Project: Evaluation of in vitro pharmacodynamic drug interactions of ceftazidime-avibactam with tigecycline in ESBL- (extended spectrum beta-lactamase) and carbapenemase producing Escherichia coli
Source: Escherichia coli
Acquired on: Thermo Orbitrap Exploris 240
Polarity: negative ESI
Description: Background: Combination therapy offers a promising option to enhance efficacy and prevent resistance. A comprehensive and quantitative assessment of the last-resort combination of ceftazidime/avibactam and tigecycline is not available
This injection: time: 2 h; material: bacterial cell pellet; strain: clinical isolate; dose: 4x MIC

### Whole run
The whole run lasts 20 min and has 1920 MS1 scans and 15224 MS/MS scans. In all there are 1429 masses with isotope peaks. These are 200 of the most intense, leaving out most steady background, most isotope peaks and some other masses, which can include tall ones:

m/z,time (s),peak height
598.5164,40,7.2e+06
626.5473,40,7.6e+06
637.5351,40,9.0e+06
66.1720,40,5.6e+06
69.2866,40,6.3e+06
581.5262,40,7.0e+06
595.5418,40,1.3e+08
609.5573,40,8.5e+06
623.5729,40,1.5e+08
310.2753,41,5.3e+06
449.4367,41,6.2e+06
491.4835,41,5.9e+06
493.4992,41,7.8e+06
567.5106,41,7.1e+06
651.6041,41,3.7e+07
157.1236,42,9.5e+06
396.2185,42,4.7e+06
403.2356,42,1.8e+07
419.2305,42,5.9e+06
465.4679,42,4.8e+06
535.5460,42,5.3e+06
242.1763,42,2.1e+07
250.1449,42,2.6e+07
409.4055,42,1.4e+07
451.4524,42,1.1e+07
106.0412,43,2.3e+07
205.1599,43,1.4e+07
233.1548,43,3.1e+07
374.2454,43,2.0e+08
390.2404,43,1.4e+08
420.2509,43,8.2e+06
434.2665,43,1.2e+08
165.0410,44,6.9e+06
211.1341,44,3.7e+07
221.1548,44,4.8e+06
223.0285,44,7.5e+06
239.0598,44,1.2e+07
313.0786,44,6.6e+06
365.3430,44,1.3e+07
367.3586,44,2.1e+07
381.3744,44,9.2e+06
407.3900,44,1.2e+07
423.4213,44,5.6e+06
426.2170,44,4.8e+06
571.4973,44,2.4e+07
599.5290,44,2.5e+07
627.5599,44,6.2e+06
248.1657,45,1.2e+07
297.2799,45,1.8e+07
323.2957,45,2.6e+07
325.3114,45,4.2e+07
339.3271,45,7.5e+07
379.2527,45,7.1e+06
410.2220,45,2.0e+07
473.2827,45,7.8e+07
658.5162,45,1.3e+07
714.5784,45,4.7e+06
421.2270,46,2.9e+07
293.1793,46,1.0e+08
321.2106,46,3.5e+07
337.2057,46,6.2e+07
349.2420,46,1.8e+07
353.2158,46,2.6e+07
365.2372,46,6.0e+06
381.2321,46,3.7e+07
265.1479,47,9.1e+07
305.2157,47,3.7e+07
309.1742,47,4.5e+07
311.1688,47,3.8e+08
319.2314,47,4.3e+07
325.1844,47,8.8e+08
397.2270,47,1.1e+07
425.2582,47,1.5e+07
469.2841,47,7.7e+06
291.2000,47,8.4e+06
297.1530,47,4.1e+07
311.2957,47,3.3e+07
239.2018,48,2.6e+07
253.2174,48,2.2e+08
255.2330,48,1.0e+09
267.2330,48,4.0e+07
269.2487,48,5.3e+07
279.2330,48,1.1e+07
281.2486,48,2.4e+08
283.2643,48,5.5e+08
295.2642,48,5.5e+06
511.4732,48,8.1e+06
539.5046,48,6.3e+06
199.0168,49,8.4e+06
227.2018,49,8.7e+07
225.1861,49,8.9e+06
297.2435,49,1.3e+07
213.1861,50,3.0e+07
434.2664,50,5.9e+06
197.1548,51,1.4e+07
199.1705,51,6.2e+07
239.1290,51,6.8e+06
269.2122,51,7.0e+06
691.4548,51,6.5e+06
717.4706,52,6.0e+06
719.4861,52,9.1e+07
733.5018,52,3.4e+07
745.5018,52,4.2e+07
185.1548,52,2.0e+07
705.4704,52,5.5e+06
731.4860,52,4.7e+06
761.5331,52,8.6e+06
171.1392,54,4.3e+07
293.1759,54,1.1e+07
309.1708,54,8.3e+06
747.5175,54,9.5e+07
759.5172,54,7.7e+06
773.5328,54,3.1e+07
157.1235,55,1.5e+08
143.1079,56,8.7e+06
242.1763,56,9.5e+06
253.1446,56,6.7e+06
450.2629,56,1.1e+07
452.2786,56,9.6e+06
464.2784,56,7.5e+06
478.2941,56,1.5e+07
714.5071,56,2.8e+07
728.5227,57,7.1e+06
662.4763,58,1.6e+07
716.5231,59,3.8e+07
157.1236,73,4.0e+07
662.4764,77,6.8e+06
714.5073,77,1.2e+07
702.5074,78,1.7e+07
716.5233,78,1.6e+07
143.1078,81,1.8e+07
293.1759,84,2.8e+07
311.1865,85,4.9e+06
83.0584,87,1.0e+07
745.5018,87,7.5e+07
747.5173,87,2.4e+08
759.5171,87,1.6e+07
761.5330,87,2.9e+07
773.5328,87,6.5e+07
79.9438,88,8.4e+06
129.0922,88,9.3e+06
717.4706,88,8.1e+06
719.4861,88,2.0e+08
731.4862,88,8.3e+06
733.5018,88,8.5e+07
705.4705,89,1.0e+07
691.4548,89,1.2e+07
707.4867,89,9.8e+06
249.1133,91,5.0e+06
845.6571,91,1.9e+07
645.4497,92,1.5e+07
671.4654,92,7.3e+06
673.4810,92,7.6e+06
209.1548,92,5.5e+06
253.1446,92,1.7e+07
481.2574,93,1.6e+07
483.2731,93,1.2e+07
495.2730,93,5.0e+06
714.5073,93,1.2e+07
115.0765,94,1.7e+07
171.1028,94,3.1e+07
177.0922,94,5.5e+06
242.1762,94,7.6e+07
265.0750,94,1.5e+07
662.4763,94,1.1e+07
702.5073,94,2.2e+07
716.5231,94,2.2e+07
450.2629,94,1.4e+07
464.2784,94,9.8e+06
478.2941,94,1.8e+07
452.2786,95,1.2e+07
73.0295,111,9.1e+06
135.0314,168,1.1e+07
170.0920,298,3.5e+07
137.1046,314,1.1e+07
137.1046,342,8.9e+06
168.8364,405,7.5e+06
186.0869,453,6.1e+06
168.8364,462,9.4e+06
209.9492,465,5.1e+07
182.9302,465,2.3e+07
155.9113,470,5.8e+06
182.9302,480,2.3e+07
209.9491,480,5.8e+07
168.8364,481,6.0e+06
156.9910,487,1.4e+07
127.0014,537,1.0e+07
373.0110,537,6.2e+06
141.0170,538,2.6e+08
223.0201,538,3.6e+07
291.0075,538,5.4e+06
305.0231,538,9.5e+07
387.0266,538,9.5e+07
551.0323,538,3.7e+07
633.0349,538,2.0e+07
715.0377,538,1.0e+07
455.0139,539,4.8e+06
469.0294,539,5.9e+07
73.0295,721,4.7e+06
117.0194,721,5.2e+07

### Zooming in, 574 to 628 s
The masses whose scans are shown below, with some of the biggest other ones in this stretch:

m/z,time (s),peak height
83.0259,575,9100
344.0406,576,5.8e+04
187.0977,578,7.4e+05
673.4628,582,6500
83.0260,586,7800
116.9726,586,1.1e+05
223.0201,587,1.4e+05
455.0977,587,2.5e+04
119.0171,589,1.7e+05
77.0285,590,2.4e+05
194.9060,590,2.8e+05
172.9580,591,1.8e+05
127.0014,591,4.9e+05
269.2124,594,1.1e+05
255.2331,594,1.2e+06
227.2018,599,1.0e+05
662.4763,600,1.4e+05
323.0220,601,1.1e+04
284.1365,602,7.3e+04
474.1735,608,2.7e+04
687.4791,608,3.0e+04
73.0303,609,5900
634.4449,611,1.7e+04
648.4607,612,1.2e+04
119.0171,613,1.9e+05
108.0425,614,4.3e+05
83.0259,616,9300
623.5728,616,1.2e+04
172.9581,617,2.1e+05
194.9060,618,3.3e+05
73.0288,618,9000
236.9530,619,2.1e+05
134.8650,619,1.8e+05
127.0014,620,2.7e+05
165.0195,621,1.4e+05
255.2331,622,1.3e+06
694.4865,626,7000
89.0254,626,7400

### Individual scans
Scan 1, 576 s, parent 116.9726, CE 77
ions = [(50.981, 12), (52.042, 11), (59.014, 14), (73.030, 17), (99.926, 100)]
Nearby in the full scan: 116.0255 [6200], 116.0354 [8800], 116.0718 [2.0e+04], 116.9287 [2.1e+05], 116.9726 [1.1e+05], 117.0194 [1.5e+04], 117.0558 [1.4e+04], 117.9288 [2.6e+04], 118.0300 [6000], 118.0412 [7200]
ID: Unassigned. The spectrum may be mixed.

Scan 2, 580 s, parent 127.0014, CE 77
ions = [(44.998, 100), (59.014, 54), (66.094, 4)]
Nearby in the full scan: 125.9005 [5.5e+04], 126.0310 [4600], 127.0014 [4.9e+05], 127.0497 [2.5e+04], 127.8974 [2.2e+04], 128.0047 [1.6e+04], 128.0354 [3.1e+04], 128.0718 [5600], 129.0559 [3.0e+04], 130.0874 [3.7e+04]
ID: Likely salt cluster ion: C3H4O4Na-. This scan alone may not settle the call.

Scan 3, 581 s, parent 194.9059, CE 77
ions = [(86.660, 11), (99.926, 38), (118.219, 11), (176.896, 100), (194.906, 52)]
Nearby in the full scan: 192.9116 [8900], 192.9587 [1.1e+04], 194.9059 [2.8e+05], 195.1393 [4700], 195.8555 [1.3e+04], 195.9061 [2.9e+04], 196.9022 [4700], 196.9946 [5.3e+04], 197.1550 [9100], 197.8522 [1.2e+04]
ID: Reads as inorganic or metal-containing ion.

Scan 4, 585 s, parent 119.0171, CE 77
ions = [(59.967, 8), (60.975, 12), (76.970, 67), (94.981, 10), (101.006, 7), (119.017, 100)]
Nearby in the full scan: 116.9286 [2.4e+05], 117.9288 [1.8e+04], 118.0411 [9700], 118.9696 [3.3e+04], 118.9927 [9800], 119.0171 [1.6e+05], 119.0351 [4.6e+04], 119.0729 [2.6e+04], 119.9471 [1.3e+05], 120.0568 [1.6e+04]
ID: Reads as inorganic or metal-containing ion.

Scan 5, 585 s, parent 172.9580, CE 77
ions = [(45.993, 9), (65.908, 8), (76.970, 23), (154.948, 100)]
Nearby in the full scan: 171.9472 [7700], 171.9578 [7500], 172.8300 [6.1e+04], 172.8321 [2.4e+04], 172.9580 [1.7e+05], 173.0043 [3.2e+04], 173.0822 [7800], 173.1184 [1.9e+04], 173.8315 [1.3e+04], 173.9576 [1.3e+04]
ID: Ion formula probably C2H5O5S2-.
Assigned peaks:
  76.970 CHO2S- (CH4O3S lost)
  154.948 C2H3O4S2- (H2O lost)

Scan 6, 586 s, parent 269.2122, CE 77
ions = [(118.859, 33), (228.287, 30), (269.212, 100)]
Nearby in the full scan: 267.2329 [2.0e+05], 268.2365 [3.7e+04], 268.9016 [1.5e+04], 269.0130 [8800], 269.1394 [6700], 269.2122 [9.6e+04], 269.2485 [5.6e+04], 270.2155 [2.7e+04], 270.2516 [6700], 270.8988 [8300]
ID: Ion formula probably C16H29O3-. This scan alone may not settle the call.

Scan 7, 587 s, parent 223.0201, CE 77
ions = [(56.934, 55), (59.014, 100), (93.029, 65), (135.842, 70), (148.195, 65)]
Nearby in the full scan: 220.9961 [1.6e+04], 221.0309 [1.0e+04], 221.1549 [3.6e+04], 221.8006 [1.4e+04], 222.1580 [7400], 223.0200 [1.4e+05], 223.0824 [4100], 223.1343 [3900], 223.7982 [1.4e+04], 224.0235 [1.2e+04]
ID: Likely salt cluster ion: C6H9O6Na2-. This scan alone may not settle the call.

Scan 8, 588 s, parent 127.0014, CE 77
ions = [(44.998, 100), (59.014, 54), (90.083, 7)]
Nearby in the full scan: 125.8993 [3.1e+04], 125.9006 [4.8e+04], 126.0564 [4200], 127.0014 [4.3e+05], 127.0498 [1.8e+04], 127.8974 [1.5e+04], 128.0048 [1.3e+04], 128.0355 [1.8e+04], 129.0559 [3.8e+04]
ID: Likely salt cluster ion: C3H4O4Na-. This scan alone may not settle the call.

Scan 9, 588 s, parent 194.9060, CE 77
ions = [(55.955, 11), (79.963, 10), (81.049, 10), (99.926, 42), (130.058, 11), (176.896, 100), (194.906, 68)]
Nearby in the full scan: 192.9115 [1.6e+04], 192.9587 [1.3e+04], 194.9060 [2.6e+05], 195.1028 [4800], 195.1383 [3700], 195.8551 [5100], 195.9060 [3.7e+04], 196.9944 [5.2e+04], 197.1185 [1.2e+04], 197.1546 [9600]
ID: Reads as inorganic or metal-containing ion.

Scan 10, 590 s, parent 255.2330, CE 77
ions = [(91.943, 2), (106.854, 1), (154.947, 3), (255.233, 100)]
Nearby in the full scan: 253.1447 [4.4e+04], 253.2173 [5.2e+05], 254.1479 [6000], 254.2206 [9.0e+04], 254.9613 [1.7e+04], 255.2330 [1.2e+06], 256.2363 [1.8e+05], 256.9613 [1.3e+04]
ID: Ion formula C16H31O2-; adduct and structure open. Possibly formed in the source.

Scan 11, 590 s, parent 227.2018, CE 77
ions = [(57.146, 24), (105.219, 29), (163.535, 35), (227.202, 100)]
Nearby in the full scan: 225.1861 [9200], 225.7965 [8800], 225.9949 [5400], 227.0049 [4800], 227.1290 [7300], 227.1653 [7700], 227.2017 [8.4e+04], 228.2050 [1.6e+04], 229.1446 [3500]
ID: Ion formula C14H27O2-; adduct and structure open. This scan alone may not settle the call.

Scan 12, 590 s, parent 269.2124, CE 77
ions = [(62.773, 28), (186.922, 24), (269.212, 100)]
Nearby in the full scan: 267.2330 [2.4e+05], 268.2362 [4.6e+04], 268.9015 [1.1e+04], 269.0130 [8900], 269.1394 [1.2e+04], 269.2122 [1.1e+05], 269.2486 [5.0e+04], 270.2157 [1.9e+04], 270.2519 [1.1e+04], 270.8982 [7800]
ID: Ion formula probably C16H29O3-. This scan alone may not settle the call.

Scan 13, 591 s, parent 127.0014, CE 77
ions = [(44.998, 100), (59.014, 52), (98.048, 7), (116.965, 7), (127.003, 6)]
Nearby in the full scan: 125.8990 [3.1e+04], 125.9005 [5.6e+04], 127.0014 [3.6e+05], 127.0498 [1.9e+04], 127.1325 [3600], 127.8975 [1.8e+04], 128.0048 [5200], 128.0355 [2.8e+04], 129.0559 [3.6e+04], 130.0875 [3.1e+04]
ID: Likely salt cluster ion: C3H4O4Na-.

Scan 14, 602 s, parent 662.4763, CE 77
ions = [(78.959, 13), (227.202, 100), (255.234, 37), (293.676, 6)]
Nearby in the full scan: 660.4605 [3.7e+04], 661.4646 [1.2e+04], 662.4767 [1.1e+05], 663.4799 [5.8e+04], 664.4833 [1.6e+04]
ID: Likely formula C35H70NO8P ([M-H]-, ion C35H69NO8P-). Likely class: Glycerophospholipids.
Assigned peaks:
  78.959 O3P-
  227.202 C14H27O2-
  255.234 C16H31O2-

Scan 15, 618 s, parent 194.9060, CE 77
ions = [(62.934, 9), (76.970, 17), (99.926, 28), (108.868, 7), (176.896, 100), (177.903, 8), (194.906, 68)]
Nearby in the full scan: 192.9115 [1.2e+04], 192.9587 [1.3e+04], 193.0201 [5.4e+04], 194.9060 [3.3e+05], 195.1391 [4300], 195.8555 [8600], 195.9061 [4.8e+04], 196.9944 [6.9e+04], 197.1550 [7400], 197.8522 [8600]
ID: Reads as inorganic or metal-containing ion.

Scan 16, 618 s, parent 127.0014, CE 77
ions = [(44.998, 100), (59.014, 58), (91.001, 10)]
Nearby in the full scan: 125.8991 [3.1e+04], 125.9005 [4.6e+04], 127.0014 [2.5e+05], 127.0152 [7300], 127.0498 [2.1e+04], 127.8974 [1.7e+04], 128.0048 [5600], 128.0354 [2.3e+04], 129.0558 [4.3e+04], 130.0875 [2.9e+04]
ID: Likely salt cluster ion: C3H4O4Na-. This scan alone may not settle the call.

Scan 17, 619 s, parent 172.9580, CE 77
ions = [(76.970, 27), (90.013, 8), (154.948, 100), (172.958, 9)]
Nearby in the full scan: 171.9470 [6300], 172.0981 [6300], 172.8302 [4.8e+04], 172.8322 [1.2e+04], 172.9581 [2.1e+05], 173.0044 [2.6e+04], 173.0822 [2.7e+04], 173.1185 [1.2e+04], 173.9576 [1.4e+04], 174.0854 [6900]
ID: Ion formula probably C2H5O5S2-.
Assigned peaks:
  76.970 CHO2S- (CH4O3S lost)
  154.948 C2H3O4S2- (H2O lost)
  172.958 C2H5O5S2- (precursor)

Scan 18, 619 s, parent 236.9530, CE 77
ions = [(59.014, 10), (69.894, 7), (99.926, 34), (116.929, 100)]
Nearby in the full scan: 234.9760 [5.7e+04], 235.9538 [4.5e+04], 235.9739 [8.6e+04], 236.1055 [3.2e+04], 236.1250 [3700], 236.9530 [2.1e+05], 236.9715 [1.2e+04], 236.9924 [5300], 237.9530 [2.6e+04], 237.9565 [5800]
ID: Reads as inorganic or metal-containing ion. This scan alone may not settle the call.

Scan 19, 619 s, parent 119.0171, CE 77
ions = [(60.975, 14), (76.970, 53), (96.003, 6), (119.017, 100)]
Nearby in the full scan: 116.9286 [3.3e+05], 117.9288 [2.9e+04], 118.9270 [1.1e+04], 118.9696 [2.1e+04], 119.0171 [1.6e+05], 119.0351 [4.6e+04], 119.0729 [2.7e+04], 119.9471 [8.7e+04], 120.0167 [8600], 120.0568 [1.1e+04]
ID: Likely formula C4H8O2S ([M-H]-, ion C4H7O2S-).
Candidates for C4H8O2S [M-H]-, with the chance of each:
  15% Allyl methyl sulfone, C=CCS(C)(=O)=O
  85% none of these
Assigned peaks:
  60.975 CHOS- (C3H6O lost)
  76.970 CHO2S- (C3H6 lost)
  119.017 C4H7O2S- (precursor)

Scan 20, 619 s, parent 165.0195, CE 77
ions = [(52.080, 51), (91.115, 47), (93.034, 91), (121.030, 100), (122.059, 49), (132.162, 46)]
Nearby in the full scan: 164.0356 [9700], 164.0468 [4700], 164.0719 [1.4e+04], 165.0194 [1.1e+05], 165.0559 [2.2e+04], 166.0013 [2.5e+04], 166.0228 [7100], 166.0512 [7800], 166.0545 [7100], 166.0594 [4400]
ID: Ion formula C8H5O4-; adduct and structure open. Some main peaks are unassigned, so the spectrum may be mixed.

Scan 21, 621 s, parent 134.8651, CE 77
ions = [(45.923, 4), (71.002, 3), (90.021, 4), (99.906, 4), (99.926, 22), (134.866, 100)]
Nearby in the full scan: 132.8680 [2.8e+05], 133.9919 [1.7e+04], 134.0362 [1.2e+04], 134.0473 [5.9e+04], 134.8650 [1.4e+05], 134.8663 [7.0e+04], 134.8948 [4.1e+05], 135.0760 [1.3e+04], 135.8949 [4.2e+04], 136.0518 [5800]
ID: Reads as inorganic or metal-containing ion. The spectrum may be mixed.

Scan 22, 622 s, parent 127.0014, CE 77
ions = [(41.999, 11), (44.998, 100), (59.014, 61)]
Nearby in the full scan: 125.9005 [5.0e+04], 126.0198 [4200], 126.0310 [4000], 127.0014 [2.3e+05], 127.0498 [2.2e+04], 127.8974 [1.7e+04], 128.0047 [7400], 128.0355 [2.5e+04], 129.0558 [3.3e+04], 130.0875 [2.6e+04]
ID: Likely salt cluster ion: C3H4O4Na-.

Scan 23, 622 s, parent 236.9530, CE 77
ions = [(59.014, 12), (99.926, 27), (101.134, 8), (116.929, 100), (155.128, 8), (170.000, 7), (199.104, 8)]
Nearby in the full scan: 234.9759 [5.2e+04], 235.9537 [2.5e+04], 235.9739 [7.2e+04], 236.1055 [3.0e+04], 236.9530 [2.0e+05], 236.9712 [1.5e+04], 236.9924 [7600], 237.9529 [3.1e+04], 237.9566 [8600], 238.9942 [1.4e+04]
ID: Reads as inorganic or metal-containing ion. This scan alone may not settle the call.

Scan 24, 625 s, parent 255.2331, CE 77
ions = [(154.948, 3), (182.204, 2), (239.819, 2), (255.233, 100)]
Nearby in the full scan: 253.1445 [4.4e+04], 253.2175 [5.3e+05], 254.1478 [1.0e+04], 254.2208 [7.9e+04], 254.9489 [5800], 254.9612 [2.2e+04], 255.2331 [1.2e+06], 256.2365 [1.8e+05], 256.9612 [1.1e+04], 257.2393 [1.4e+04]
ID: Ion formula C16H31O2-; adduct and structure open. Possibly formed in the source.

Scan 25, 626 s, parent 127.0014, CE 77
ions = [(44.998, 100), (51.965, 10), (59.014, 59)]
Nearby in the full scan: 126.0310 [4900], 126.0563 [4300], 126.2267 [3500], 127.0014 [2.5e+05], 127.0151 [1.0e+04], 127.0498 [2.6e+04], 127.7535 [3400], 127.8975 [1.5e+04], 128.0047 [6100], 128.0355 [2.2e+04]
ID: Likely salt cluster ion: C3H4O4Na-.

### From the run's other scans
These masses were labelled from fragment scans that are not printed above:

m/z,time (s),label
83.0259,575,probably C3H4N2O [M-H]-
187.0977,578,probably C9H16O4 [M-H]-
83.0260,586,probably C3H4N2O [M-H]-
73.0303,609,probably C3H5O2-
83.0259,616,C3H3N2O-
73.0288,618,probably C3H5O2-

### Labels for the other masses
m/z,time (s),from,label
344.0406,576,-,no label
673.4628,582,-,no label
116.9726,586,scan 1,no label
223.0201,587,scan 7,probably a salt cluster ion
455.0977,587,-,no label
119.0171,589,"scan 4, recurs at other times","probably an inorganic or metal-containing ion (perhaps background, or a peak's tail)"
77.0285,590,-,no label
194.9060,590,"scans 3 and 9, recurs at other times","probably an inorganic or metal-containing ion (perhaps background, or a peak's tail)"
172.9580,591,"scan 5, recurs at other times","tentatively C2H5O5S2- (perhaps background, or a peak's tail)"
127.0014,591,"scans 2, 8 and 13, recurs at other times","probably a salt cluster ion (perhaps background, or a peak's tail)"
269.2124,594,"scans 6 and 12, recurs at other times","tentatively C16H29O3- (perhaps background, or a peak's tail)"
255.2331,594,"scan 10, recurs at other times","probably C16H31O2- (perhaps background, or a peak's tail)"
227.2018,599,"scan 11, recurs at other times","probably C14H27O2- (perhaps background, or a peak's tail)"
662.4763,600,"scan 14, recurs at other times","probably C35H70NO8P [M-H]- (perhaps background, or a peak's tail)"
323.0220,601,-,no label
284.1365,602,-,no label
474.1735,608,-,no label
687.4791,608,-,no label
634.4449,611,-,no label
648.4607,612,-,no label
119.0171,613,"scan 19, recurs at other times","probably C4H8O2S [M-H]- (perhaps background, or a peak's tail)"
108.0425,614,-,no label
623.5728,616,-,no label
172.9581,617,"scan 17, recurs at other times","tentatively C2H5O5S2- (perhaps background, or a peak's tail)"
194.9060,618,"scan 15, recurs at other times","probably an inorganic or metal-containing ion (perhaps background, or a peak's tail)"
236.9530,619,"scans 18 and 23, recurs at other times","probably an inorganic or metal-containing ion (perhaps background, or a peak's tail)"
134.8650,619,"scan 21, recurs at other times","probably an inorganic or metal-containing ion (perhaps background, or a peak's tail)"
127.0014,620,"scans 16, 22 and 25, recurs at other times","probably a salt cluster ion (perhaps background, or a peak's tail)"
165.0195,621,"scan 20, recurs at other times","probably C8H5O4- (the spectrum may be mixed) (perhaps background, or a peak's tail)"
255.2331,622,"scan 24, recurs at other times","probably C16H31O2- (perhaps background, or a peak's tail)"
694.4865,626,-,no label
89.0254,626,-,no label